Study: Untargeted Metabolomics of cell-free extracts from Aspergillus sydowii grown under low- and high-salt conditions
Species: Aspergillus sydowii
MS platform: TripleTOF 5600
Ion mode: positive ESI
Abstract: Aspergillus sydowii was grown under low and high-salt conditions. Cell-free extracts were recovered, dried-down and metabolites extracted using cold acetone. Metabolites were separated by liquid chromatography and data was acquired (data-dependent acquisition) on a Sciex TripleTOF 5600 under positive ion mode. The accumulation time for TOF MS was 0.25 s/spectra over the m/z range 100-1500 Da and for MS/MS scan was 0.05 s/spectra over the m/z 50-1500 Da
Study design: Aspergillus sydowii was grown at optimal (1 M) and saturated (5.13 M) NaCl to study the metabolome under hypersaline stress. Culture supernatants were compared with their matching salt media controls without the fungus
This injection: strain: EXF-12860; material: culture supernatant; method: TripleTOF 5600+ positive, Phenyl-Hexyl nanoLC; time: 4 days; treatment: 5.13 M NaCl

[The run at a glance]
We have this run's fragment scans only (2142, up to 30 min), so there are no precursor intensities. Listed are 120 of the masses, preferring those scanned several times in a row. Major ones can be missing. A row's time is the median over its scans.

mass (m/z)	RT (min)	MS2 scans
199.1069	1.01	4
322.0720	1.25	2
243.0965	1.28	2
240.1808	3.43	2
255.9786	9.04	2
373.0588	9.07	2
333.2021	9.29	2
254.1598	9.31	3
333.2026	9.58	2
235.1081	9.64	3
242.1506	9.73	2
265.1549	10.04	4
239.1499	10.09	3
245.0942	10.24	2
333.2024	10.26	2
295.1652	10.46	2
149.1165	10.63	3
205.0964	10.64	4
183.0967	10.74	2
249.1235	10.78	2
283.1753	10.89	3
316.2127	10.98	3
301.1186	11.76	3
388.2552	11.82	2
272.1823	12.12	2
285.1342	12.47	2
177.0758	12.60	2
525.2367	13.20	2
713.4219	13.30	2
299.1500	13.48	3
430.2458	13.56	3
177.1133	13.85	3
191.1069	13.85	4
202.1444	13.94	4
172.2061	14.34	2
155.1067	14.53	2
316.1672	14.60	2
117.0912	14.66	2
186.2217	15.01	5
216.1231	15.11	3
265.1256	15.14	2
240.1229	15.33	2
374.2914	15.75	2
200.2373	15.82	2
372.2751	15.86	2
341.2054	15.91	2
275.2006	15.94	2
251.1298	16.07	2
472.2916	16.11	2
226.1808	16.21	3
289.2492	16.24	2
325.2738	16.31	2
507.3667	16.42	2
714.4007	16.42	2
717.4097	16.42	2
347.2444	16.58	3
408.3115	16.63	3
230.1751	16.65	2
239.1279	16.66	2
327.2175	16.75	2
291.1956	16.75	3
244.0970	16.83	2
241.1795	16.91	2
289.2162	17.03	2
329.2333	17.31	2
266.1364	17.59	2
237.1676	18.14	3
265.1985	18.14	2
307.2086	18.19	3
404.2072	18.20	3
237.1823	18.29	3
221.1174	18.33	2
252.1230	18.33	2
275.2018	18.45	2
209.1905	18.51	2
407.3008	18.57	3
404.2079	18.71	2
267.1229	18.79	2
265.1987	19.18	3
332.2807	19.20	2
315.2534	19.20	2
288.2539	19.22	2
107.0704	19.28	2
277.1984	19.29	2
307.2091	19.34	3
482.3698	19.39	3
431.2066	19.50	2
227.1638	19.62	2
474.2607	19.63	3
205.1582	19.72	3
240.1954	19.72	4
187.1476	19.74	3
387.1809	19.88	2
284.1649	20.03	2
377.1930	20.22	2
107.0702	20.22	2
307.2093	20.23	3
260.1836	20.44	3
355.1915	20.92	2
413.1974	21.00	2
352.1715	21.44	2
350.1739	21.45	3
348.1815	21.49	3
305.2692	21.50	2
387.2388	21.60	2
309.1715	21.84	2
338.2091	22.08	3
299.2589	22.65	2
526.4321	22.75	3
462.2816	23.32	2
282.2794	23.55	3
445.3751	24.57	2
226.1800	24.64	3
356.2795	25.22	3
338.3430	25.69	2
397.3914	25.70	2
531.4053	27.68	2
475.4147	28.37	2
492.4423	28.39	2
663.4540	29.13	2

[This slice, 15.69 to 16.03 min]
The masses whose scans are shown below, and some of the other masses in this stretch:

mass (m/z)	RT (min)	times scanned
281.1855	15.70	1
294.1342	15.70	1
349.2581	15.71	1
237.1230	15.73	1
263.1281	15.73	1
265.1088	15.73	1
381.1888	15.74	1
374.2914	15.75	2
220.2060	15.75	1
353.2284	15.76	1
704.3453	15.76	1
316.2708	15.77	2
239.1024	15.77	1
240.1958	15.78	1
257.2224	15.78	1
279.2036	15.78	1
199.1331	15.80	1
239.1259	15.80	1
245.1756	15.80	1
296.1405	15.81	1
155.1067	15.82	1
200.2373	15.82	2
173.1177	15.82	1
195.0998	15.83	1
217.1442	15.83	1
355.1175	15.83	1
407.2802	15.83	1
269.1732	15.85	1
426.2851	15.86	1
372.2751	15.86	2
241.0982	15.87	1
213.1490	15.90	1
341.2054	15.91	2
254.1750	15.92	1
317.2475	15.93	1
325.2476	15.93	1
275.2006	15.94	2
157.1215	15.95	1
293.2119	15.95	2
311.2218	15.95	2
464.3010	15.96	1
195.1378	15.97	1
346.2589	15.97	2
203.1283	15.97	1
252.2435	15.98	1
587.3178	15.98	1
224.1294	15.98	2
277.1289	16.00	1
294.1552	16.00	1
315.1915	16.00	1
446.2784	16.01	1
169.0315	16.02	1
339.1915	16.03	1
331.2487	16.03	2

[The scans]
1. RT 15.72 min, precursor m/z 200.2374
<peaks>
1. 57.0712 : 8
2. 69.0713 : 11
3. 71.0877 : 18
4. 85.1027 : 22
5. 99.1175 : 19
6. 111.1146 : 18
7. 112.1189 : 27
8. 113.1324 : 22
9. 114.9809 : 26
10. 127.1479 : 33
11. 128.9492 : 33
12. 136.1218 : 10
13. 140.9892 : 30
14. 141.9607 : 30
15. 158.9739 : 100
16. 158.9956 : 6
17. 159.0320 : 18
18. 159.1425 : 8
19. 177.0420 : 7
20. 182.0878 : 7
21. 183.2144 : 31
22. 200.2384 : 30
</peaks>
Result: Ion formula probably C13H30N+.

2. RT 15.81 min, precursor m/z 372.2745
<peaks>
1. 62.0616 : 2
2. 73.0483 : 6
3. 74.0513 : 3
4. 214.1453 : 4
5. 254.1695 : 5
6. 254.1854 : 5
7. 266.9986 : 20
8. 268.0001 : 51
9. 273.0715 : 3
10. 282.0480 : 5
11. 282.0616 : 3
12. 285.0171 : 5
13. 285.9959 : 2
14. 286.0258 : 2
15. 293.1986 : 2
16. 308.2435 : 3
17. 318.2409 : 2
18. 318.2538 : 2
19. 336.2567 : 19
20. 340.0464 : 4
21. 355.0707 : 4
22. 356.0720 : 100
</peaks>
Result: Ion formula probably C20H38NO5+. Some main peaks are unassigned, so the spectrum may be mixed.

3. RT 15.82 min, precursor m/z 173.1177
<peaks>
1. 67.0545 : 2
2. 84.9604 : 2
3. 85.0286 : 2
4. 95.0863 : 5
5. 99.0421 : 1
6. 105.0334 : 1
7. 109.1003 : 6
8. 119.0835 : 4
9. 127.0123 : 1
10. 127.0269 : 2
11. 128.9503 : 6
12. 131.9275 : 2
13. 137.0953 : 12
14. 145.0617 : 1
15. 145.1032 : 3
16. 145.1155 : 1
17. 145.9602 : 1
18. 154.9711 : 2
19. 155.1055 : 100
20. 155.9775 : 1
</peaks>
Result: The ion is C9H17O3+. This scan alone may not settle the call.

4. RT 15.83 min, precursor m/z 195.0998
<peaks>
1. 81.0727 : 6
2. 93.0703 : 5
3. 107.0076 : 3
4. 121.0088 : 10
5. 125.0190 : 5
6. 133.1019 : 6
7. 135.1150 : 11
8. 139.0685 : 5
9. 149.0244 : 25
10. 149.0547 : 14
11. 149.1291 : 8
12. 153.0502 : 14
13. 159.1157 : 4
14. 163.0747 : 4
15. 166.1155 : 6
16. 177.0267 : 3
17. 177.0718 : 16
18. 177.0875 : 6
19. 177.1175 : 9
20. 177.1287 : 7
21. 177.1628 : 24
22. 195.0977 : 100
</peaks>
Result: Mass differences fit CH4O to 163.0747. No formula scored well. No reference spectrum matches.

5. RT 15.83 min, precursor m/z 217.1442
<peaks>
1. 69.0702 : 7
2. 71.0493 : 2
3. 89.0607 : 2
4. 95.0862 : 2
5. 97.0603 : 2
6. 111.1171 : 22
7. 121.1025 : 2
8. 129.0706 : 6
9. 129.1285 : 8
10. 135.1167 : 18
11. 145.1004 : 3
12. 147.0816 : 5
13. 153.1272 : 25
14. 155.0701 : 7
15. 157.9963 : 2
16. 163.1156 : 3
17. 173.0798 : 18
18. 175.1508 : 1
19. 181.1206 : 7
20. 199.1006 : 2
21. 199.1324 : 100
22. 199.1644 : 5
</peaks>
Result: Ion C11H21O4+, likely [M+H]+ of C11H20O4; structure open. Estimated probability 0.95.
Peak formulas, by exact mass: m/z 199.1324 C11H19O3+ (H2O lost); m/z 155.0701 C8H11O3+; m/z 153.1272 C10H17O+ (CH2O2 + H2O lost); m/z 147.0816 C10H11O+; m/z 135.1167 C10H15+; m/z 129.1285 C8H17O+ (C3H4O3 lost); m/z 129.0706 C10H9+; m/z 111.1171 C8H15+; m/z 69.0702 C5H9+

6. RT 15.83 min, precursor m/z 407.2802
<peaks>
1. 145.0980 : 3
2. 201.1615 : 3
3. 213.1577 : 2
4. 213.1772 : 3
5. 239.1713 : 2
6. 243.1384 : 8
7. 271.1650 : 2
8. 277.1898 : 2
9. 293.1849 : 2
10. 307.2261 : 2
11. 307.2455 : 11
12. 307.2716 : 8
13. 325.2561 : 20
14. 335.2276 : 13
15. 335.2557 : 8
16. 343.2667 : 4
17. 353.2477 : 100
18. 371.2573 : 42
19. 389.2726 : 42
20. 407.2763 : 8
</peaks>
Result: [M+H]+ of C24H38O5; best candidate, uncertain: 3-alpha-7-beta-12-keto, CC(CCC(=O)O)C1CCC2C3C(O)CC4CC(O)CCC4(C)C3CC(=O)C12C. This scan alone may not settle the call. Estimated probability 0.59.
Candidates for C24H38O5 [M+H]+, with the chance of each: 3-alpha-7-beta-12-keto, CC(CCC(=O)O)C1CCC2C3C(O)CC4CC(O)CCC4(C)C3CC(=O)C12C (59%); 3alpha,12beta-Dihydroxy-11-oxo-5beta-cholan-24-oic Acid, CC(CCC(=O)O)C1CCC2C3CCC4CC(O)CCC4(C)C3C(=O)C(O)C12C (4%); 3alpha,9alpha-Dihydroxy-11-oxo-5beta-cholan-24-oic Acid, CC(CCC(=O)O)C1CCC2C3CCC4CC(O)CCC4(C)C3(O)C(=O)CC12C (3%); CC(CCC(=O)O)C1CCC2C3C(O)C(=O)C4CC(O)CCC4(C)C3CCC12C (3%); not listed (31%)
Peak formulas, by exact mass: m/z 407.2763 C24H39O5+ precursor; m/z 371.2573 C24H35O3+ (2 H2O lost); m/z 353.2477 C24H33O2+ (3 H2O lost)

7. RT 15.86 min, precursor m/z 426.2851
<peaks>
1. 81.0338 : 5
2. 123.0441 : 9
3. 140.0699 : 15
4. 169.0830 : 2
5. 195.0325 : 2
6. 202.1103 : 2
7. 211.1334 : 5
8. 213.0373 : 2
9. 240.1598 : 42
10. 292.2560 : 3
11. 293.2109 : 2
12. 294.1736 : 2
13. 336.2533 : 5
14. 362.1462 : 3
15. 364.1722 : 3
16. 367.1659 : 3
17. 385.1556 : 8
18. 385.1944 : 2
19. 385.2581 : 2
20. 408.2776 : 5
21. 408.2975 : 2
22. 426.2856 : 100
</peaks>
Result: Tentative formulas, best first: C23H40NO6+ 0.88. The first would be C23H39NO6 as [M+H]+. Assuming C23H40NO6+: peaks explained: 408.2776 C23H38NO5+, 385.2581 C21H37O6+, 336.2533 C20H34NO3+, 293.2109 C18H29O3+, 240.1598 C13H22NO3+, 211.1334 C12H19O3+, 140.0699 C7H10NO2+, 123.0441 C7H7O2+, 81.0338 C5H5O+. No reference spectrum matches.

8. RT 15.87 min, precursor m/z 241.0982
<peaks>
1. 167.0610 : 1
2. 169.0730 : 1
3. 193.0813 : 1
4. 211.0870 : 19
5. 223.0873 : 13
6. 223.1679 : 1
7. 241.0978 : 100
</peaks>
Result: Ion C14H13N2O2+, likely [M+H]+ of C14H12N2O2; structure open. Estimated probability 0.98.
Candidates for C14H12N2O2 [M+H]+, with the chance of each: 3-hydroxy-1-(9H-pyrido[3,4-b]indol-1-yl)propan-1-one, O=C(CCO)c1nccc2c1[nH]c1ccccc12 (in silico) (14%); not listed (86%)
Peak formulas, by exact mass: m/z 241.0978 C14H13N2O2+ precursor; m/z 223.0873 C14H11N2O+ (H2O lost); m/z 211.0870 C13H11N2O+ (CH2O lost); m/z 167.0610 C11H7N2+ (C3H6O2 lost)

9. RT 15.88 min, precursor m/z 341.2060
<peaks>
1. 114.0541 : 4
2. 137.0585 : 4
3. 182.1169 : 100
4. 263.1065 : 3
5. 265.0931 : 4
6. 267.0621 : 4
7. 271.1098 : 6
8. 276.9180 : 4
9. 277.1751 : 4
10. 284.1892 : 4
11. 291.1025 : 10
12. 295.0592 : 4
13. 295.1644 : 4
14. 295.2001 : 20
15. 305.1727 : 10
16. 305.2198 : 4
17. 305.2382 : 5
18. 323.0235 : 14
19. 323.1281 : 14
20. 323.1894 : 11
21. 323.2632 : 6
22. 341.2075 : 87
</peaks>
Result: Mass differences fit CH2O2 to 295.2001. Tentative formulas, best first: C17H29N2O5+ 0.11. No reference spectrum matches.

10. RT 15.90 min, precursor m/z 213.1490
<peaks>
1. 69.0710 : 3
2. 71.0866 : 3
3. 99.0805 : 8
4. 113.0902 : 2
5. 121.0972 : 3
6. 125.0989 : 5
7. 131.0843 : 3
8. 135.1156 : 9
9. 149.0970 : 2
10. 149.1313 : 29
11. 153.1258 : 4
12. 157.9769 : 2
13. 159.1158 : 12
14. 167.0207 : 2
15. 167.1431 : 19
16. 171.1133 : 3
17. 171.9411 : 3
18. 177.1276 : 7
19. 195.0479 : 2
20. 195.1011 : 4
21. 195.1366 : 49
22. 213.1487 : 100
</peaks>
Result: The ion is C12H21O3+. This scan alone may not settle the call.

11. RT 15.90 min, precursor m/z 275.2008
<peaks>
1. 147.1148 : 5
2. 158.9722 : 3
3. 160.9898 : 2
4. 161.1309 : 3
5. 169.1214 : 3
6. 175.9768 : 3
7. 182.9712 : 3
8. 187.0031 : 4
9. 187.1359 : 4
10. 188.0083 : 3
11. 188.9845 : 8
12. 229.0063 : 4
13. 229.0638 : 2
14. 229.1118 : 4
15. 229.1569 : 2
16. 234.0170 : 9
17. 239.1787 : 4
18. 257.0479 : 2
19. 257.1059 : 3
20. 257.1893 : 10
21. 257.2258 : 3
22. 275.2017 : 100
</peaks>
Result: Ion C18H27O2+, likely [M+H]+ of C18H26O2; structure open.

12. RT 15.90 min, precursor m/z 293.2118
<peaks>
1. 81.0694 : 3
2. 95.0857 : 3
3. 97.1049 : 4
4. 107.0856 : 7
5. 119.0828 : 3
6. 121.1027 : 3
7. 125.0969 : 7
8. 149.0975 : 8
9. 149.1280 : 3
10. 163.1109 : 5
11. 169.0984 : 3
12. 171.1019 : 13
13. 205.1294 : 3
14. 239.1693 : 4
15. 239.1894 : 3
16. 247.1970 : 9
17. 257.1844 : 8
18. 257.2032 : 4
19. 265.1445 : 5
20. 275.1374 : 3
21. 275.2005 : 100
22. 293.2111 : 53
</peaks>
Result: Ion C18H29O3+, likely [M+H]+ of C18H28O3; structure open. Estimated probability 0.83.
Peak formulas, by exact mass: m/z 293.2111 C18H29O3+ precursor; m/z 275.2005 C18H27O2+ (H2O lost); m/z 171.1019 C9H15O3+; m/z 149.0975 C10H13O+; m/z 125.0969 C8H13O+; m/z 107.0856 C8H11+

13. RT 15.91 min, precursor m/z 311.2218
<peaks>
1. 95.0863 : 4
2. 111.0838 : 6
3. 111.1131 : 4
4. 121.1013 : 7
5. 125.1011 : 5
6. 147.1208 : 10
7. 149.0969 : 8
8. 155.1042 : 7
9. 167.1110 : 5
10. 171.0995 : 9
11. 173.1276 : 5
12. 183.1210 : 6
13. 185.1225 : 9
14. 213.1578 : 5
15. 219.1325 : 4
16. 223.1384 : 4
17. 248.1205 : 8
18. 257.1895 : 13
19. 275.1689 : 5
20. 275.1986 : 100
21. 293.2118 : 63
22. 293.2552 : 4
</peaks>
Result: Mass differences fit H2O to 293.2118, 3 H2O to 257.1895. Fragments with one fitting formula: 121.1013 C9H13+. No formula scored well. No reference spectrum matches.

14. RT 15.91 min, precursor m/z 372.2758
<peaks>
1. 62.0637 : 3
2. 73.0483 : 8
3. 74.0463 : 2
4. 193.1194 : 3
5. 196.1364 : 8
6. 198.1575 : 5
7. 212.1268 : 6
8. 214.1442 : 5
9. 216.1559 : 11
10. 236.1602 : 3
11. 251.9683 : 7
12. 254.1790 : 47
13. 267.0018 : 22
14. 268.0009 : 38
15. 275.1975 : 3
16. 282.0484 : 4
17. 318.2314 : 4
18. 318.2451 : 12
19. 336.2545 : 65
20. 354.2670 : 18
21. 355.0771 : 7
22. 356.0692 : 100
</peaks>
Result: Ion formula probably C20H38NO5+. Some main peaks are unassigned, so the spectrum may be mixed.

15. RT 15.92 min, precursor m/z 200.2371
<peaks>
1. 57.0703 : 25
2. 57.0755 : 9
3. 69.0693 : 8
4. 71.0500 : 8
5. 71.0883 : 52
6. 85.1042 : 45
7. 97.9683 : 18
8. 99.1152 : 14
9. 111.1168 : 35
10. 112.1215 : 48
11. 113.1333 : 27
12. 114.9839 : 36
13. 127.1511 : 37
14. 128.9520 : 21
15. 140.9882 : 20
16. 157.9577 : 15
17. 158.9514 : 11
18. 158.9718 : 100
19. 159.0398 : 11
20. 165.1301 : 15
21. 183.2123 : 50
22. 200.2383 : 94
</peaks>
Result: Ion formula probably C13H30N+. Some main peaks are unassigned, so the spectrum may be mixed.

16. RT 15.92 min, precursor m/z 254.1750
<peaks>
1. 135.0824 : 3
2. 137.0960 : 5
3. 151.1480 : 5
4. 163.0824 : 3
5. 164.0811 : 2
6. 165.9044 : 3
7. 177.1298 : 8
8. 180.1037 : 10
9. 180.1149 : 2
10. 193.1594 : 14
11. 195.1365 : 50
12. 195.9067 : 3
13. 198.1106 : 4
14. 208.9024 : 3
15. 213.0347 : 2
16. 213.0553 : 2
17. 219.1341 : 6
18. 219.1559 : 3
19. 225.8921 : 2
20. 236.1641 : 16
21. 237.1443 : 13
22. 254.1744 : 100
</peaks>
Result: Ion formula probably C14H24NO3+. This scan alone may not settle the call.

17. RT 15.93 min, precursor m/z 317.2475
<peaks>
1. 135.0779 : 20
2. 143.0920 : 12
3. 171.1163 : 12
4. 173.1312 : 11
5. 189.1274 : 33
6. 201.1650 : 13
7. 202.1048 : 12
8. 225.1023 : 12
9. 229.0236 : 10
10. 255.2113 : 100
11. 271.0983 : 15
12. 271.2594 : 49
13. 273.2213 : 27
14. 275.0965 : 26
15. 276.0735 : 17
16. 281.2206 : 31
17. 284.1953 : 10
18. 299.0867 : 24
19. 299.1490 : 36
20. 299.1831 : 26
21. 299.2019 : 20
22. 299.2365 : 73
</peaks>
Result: Ion C21H33O2+, likely [M+H]+ of C21H32O2; structure open.

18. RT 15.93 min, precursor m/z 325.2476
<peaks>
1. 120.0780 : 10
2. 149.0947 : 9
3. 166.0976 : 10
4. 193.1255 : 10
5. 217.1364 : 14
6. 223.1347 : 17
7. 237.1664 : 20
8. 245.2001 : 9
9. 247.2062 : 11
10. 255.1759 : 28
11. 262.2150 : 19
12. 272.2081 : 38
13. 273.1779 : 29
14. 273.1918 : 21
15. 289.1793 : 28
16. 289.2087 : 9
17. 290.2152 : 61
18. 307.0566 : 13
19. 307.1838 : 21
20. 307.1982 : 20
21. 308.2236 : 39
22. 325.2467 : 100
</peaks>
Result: Ion formula probably C18H33N2O3+. This scan alone may not settle the call.

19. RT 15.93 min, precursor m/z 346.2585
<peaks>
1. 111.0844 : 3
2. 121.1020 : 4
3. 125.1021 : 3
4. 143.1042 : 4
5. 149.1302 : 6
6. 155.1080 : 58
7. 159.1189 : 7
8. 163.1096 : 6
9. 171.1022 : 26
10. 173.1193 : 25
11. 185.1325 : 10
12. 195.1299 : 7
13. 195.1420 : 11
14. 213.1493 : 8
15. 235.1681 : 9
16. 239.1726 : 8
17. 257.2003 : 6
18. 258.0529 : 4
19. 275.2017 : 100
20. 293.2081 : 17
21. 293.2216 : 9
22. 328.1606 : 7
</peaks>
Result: The ion is C18H36NO5+. Estimated probability 0.99.
Peak formulas, by exact mass: m/z 275.2017 C18H27O2+; m/z 235.1681 C15H23O2+; m/z 213.1493 C12H21O3+; m/z 185.1325 C14H17+; m/z 173.1193 C12H15N+•; m/z 171.1022 C9H15O3+; m/z 155.1080 C9H15O2+

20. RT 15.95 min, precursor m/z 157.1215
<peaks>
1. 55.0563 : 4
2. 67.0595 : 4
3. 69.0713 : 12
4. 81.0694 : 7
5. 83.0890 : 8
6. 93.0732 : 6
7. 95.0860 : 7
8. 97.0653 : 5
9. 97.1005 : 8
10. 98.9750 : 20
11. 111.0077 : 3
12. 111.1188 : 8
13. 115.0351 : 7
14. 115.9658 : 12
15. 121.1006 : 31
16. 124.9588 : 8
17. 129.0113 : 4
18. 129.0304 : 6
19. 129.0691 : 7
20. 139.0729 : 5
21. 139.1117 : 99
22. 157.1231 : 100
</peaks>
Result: Ion C9H17O2+, likely [M+H]+ of C9H16O2; structure open. This scan alone may not settle the call. Estimated probability 0.83.
Candidates for C9H16O2 [M+H]+, with the chance of each: Delta-nonalactone, CCCCC1CCCC(=O)O1 (14%); 3-Methyl-4-octanolide, CCCCC1OC(=O)CC1C (3%); -Nonanolactone, CCCCCC1CCC(=O)O1 (3%); not listed (80%)
Peak formulas, by exact mass: m/z 157.1231 C9H17O2+ precursor; m/z 139.1117 C9H15O+ (H2O lost); m/z 121.1006 C9H13+ (2 H2O lost); m/z 97.1005 C7H13+ (C2H4O2 lost); m/z 97.0653 C6H9O+ (C3H8O lost); m/z 95.0860 C7H11+ (C2H6O2 lost); m/z 81.0694 C6H9+ (C3H8O2 lost)

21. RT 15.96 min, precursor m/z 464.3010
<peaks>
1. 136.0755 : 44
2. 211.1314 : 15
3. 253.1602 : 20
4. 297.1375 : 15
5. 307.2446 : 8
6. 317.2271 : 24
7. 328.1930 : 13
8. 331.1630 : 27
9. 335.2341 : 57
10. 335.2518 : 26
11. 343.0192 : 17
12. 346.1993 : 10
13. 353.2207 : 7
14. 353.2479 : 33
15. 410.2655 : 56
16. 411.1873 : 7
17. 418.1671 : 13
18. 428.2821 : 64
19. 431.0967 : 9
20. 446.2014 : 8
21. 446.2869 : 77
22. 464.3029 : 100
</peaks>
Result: Ion C26H42NO6+, likely [M+H]+ of C26H41NO6; structure open.

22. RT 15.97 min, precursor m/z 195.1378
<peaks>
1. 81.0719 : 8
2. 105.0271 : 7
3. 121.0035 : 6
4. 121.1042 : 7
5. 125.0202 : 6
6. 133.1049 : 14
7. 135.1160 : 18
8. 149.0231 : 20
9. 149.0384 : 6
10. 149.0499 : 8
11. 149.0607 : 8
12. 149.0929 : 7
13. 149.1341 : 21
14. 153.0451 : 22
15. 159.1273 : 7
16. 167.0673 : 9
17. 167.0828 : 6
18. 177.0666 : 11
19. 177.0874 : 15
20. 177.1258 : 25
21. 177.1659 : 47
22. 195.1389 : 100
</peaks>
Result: Ion C12H19O2+, likely [M+H]+ of C12H18O2; structure open.

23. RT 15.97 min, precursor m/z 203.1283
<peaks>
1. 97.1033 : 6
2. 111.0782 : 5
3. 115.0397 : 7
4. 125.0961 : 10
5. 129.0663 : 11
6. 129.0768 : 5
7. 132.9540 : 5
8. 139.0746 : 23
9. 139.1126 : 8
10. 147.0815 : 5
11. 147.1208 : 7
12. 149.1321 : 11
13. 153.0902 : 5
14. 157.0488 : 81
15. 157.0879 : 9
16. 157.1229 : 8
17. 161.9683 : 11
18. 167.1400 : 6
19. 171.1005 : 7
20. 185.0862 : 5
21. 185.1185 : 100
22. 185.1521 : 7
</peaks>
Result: Ion C10H19O4+, likely [M+H]+ of C10H18O4; structure open. Estimated probability 0.95.
Candidates for C10H18O4 [M+H]+, with the chance of each: COC(=O)CCCCCCCC(=O)O (34%); Sebacic acid, O=C(O)CCCCCCCCC(=O)O (6%); not listed (60%)
Peak formulas, by exact mass: m/z 185.1185 C10H17O3+ (H2O lost); m/z 157.1229 C9H17O2+ (CH2O2 lost); m/z 153.0902 C9H13O2+; m/z 139.1126 C9H15O+ (CH2O2 + H2O lost); m/z 139.0746 C8H11O2+; m/z 125.0961 C8H13O+ (C2H6O3 lost); m/z 115.0397 C5H7O3+ (C5H12O lost)

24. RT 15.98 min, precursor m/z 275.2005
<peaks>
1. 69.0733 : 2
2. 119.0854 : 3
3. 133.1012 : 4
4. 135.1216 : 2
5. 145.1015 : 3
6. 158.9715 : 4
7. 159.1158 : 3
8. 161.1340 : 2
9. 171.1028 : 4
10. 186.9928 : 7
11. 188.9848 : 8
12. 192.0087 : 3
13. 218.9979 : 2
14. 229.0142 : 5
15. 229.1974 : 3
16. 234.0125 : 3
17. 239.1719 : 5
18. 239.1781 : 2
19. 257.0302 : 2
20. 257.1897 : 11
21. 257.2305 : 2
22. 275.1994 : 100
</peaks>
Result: The ion is C18H27O2+.

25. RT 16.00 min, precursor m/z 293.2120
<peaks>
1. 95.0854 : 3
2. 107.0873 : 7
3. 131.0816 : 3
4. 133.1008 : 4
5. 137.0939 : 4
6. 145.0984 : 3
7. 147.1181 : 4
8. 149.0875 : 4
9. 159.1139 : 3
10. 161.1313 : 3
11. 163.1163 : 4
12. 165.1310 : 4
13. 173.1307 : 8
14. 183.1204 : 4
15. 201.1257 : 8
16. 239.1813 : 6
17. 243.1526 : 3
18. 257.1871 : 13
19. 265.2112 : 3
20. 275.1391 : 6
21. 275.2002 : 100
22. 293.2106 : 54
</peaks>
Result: Ion C18H29O3+, likely [M+H]+ of C18H28O3; structure open. Estimated probability 0.85.
Peak formulas, by exact mass: m/z 293.2106 C18H29O3+ precursor; m/z 275.2002 C18H27O2+ (H2O lost); m/z 239.1813 C18H23+ (3 H2O lost)

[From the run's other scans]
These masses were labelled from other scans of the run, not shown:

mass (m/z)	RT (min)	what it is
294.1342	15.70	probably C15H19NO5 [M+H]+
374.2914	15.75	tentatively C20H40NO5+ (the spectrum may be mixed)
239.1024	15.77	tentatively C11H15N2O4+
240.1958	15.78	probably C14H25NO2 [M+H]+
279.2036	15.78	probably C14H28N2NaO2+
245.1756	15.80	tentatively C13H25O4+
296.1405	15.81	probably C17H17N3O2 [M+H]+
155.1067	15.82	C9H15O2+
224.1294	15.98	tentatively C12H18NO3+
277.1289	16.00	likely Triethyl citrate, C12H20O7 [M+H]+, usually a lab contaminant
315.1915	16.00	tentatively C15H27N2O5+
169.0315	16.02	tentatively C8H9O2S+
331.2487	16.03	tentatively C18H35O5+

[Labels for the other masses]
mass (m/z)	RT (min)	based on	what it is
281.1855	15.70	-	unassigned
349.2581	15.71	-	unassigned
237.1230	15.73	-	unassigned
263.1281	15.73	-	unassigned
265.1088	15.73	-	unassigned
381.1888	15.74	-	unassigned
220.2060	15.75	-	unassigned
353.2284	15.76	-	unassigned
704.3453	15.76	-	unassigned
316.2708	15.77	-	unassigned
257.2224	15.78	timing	probably [M+NH4]+ of the molecule that gives 240.1958 (C14H25NO2)
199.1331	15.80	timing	probably [M+H-H2O]+ of the molecule that gives 217.1442 (C11H20O4)
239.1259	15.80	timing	probably [M+Na]+ of the molecule that gives 217.1442 (C11H20O4)
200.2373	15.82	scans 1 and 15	tentatively C13H30N+
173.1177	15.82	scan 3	probably C9H17O3+
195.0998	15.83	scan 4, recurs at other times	unassigned (perhaps background, or a peak's tail)
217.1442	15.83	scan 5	probably C11H20O4 [M+H]+
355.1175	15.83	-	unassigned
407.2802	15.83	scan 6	tentatively 3-alpha-7-beta-12-keto, C24H38O5 [M+H]+
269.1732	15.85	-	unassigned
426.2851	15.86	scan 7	unassigned
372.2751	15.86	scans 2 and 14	tentatively C20H38NO5+ (the spectrum may be mixed)
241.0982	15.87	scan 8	probably C14H12N2O2 [M+H]+
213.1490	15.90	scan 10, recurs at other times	probably C12H21O3+ (perhaps background, or a peak's tail)
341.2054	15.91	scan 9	unassigned
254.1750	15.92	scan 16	tentatively C14H24NO3+
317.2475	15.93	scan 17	probably C21H32O2 [M+H]+
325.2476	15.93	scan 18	tentatively C18H33N2O3+
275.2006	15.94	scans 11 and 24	probably C18H26O2 [M+H]+
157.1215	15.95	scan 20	probably C9H16O2 [M+H]+
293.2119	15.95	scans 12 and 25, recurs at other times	probably C18H28O3 [M+H]+ (perhaps background, or a peak's tail)
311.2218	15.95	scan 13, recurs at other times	unassigned (perhaps background, or a peak's tail)
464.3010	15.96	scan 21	probably C26H41NO6 [M+H]+
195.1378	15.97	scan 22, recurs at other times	probably C12H18O2 [M+H]+ (perhaps background, or a peak's tail)
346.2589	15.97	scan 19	C18H36NO5+
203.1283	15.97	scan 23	probably C10H18O4 [M+H]+
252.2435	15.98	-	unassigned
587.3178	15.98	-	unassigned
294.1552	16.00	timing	probably [M+NH4]+ of the molecule that gives 277.1289 (likely Triethyl citrate), usually a lab contaminant
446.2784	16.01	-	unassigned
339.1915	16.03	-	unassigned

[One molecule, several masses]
- At 15.78 min, 2 masses probably come from one molecule, C14H25NO2: 240.1958 [M+H]+ and 257.2224 [M+NH4]+.
- At 15.83 min, 3 masses probably come from one molecule, C11H20O4: 217.1442 [M+H]+, 239.1259 [M+Na]+ and 199.1331 [M+H-H2O]+.
- At 16.00 min, 2 masses probably come from one molecule, likely Triethyl citrate (C12H20O7), usually a lab contaminant: 277.1289 [M+H]+ and 294.1552 [M+NH4]+.